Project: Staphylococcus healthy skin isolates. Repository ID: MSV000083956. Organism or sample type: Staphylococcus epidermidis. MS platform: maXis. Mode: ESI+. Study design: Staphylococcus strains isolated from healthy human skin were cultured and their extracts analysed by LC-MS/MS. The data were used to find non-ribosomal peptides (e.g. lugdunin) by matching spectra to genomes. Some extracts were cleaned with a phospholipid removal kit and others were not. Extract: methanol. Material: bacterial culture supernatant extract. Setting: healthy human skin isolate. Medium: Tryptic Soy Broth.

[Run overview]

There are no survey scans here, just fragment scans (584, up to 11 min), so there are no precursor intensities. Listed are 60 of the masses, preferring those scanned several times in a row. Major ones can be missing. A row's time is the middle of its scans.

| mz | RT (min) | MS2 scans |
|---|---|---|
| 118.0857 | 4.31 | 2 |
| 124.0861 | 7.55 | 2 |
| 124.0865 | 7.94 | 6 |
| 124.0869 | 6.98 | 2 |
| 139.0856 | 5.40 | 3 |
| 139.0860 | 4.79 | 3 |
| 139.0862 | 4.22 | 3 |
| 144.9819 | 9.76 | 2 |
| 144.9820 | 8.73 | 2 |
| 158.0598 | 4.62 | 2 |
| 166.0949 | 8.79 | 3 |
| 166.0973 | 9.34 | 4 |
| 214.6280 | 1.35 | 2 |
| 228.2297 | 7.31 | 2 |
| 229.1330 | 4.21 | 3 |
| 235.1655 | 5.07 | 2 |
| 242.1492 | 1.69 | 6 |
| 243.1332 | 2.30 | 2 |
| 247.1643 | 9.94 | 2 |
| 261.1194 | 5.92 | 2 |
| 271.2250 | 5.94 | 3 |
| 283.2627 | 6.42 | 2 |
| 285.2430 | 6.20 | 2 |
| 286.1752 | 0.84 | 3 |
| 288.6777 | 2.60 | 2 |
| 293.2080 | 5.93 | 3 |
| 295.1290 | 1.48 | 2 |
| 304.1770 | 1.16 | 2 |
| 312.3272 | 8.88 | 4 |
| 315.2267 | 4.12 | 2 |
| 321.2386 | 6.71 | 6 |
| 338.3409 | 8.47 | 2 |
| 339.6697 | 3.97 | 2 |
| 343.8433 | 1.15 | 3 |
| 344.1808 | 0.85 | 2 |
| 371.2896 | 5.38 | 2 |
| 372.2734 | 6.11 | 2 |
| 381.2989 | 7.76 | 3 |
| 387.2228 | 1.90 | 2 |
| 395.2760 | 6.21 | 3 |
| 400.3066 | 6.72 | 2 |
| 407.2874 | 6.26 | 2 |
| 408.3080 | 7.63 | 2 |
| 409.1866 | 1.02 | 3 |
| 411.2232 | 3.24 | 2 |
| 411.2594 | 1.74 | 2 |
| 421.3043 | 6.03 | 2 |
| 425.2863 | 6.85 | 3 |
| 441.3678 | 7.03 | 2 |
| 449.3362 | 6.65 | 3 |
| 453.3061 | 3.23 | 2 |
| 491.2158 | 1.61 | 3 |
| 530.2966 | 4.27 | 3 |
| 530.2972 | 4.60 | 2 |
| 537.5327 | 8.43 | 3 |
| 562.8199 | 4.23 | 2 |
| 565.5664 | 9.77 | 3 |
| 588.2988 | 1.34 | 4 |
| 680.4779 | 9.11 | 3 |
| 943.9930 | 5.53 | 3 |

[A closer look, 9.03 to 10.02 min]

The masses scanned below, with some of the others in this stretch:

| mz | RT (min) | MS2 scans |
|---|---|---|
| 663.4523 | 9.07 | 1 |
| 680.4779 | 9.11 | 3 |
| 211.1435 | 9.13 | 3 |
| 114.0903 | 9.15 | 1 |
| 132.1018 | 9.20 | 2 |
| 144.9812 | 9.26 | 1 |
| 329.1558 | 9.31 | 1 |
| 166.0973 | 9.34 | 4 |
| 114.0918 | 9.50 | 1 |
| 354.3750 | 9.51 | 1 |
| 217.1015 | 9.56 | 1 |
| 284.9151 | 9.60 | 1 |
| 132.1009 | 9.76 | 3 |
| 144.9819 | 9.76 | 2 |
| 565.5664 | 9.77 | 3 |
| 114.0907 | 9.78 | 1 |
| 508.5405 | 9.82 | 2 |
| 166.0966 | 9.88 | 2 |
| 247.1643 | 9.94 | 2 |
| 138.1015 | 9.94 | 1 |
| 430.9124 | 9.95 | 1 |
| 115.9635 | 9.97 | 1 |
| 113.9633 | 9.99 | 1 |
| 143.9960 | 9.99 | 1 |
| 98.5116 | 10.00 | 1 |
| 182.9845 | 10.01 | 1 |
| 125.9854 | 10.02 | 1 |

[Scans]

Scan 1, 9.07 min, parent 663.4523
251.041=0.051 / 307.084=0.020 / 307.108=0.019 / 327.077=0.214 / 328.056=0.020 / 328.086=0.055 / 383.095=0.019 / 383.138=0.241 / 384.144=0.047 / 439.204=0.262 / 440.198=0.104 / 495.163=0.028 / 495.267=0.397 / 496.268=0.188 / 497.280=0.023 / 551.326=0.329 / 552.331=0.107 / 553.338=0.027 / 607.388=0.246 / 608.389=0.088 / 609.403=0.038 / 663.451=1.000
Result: [M+H]+ of Tris(2,4-di-tert-butylphenyl)phosphate (C42H63O4P); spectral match. CC(C)(C)c1ccc(OP(=O)(Oc2ccc(C(C)(C)C)cc2C(C)(C)C)Oc2ccc(C(C)(C)C)cc2C(C)(C)C)c(C(C)(C)C)c1.
Fragment ions:
  663.451 C42H64O4P+ (precursor)
  609.403 C38H58O4P+ loss of C4H6
  607.388 C38H56O4P+ loss of C4H8
  553.338 C34H50O4P+
  551.326 C34H48O4P+
  495.267 C30H40O4P+
  439.204 C26H32O4P+
  383.138 C22H24O4P+

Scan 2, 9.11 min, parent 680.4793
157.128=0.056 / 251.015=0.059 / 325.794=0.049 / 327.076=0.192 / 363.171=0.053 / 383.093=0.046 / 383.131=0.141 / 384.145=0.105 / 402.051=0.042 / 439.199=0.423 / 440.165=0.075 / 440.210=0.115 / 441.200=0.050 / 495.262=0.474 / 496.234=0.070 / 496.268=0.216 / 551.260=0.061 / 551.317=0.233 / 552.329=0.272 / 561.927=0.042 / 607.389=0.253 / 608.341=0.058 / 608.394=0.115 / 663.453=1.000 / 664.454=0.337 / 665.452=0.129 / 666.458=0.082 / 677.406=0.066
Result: Elutes with scan 1, and the two masses fit one molecule, C42H63O4P, as [M+H]+ there and [M+NH4]+ here. That would make the ion C42H67NO4P+.
Fragment ions:
  663.453 C42H64O4P+ loss of NH3
  607.389 C38H56O4P+ loss of C4H11N
  552.329 C33H47NO4P+
  495.262 C30H40O4P+
  439.199 C26H32O4P+
  327.076 C18H16O4P+

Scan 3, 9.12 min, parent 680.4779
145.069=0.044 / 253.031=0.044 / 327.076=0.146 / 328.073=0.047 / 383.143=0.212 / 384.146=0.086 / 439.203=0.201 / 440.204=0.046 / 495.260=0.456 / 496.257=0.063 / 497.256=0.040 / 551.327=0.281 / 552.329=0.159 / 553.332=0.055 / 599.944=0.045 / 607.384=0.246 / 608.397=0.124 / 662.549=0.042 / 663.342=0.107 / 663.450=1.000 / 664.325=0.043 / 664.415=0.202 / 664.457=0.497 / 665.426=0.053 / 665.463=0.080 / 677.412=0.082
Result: Appears at about the same time as scan 1, and together they fit one molecule, C42H63O4P, as [M+H]+ there and [M+NH4]+ here. [M+NH4]+ of C42H63O4P, probably Tris(2,4-di-tert-butylphenyl)phosphate, CC(C)(C)c1ccc(OP(=O)(Oc2ccc(C(C)(C)C)cc2C(C)(C)C)Oc2ccc(C(C)(C)C)cc2C(C)(C)C)c(C(C)(C)C)c1. (p = 0.78). Likely class: Organic phosphoric acids and derivatives.
Ranked candidates for C42H63O4P [M+NH4]+:
  Tris(2,4-di-tert-butylphenyl)phosphate, CC(C)(C)c1ccc(OP(=O)(Oc2ccc(C(C)(C)C)cc2C(C)(C)C)Oc2ccc(C(C)(C)C)cc2C(C)(C)C)c(C(C)(C)C)c1 (78%)
  not listed (22%)
Fragment ions:
  663.450 C42H64O4P+ loss of NH3
  607.384 C38H56O4P+ loss of C4H11N
  552.329 C33H47NO4P+
  551.327 C34H48O4P+
  496.257 C29H39NO4P+
  495.260 C30H40O4P+
  439.203 C26H32O4P+
  383.143 C22H24O4P+

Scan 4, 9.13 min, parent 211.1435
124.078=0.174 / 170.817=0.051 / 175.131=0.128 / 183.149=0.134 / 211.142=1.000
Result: Best ion formula, uncertain: C11H19N2O2+.

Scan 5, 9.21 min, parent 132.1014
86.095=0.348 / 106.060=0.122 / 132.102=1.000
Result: [M+H]+ of C6H13NO2; a weak lead is Leucine, CC(C)CC(N)C(=O)O or something close to it. A better scan would help confirm this. (p = 0.57).
Fragment ions:
  132.102 C6H14NO2+ (precursor)
  86.095 C5H12N+ loss of CH2O2

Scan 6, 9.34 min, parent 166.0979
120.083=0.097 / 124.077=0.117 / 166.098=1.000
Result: Best ion formula, uncertain: C8H12N3O+. A better scan would help confirm this.

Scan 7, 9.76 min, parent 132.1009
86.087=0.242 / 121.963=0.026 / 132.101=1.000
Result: Best ion formula, uncertain: C6H14NO2+. A better scan would help confirm this.

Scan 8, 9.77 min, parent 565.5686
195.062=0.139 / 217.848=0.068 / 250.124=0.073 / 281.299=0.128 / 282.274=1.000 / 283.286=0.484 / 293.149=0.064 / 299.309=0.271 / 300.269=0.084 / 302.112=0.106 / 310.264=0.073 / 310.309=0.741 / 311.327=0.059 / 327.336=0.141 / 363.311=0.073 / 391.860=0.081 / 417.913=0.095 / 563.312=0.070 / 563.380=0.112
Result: Ion formula C36H73N2O2+; adduct and structure open. A better scan would help confirm this.

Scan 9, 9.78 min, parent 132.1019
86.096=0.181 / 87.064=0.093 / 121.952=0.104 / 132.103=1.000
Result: Likely formula C6H13NO2 ([M+H]+, ion C6H14NO2+).

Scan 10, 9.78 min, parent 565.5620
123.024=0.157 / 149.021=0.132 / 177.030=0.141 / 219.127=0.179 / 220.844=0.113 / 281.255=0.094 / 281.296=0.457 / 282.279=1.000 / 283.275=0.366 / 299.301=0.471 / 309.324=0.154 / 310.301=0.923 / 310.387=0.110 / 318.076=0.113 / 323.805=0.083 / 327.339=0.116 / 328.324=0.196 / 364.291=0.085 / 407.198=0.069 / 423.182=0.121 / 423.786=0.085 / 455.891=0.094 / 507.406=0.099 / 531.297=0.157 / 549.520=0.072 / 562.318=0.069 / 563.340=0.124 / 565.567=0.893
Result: [M+H]+ of C36H72N2O2; probably N-[2-(hexadecanoylamino)ethyl]octadecanamide, CCCCCCCCCCCCCCCCCC(=O)NCCNC(=O)CCCCCCCCCCCCCCC or a near isomer. (p = 0.71). Likely class: Fatty Acyls. A better scan would help confirm this.
Fragment ions:
  565.567 C36H73N2O2+ (precursor)
  328.324 C20H42NO2+
  327.339 C20H43N2O+
  309.324 C20H41N2+
  283.275 C17H35N2O+
  282.279 C18H36NO+
  281.296 C18H37N2+
  281.255 C17H33N2O+

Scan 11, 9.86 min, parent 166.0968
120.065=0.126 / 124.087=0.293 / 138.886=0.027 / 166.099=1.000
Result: Best ion formula, uncertain: C8H12N3O+. (p = 0.50).
Fragment ions:
  166.099 C8H12N3O+ (precursor)
  124.087 C6H10N3+ loss of C2H2O

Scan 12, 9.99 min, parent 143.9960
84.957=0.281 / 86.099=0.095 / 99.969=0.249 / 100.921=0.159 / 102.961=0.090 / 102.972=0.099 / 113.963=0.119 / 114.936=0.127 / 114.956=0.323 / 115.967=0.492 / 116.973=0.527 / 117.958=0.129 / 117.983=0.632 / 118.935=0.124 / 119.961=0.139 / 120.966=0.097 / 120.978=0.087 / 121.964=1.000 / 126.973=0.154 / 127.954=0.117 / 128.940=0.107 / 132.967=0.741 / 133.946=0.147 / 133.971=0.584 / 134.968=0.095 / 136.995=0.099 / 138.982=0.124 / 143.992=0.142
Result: Likely inorganic or metal-containing ion. A better scan would help confirm this. (p = 0.78)

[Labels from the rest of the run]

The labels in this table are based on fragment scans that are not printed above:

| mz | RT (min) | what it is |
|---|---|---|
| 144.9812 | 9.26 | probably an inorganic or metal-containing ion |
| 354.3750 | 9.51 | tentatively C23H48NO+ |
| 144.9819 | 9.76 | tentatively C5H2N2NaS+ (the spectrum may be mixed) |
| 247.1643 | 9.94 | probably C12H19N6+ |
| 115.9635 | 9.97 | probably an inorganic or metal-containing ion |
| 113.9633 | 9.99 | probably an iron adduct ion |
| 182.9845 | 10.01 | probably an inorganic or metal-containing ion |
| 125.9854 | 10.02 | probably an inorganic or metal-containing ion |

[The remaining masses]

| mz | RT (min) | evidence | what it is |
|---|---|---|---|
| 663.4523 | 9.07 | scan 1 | putatively Tris(2,4-di-tert-butylphenyl)phosphate, C42H63O4P [M+H]+, usually a lab contaminant |
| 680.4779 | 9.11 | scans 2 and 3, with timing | probably [M+NH4]+ of the molecule that gives 663.4523 (putatively Tris(2,4-di-tert-butylphenyl)phosphate), usually a lab contaminant |
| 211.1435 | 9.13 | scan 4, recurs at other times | tentatively C11H19N2O2+ (perhaps background, or a peak's tail) |
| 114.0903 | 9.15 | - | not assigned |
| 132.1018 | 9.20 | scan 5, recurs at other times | tentatively Leucine or an isomer, C6H13NO2 [M+H]+ (perhaps background, or a peak's tail) |
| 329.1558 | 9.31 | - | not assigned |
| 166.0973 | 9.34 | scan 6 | tentatively C8H12N3O+ |
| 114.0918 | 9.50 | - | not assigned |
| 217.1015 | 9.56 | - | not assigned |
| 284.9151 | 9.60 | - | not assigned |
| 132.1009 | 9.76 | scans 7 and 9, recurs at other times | probably C6H13NO2 [M+H]+ (perhaps background, or a peak's tail) |
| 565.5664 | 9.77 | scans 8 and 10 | likely N-[2-(hexadecanoylamino)ethyl]octadecanamide or an isomer, C36H72N2O2 [M+H]+, usually a lab contaminant |
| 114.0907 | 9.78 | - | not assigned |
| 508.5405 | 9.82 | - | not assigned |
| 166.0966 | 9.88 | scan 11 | tentatively C8H12N3O+ |
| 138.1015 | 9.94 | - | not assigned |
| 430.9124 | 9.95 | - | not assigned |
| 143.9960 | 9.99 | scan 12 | probably an inorganic or metal-containing ion |
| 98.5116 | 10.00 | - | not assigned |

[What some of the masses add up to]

- At 9.07 min, 2 masses probably come from one molecule, putatively Tris(2,4-di-tert-butylphenyl)phosphate (C42H63O4P), usually a lab contaminant: 663.4523 [M+H]+ and 680.4779 [M+NH4]+.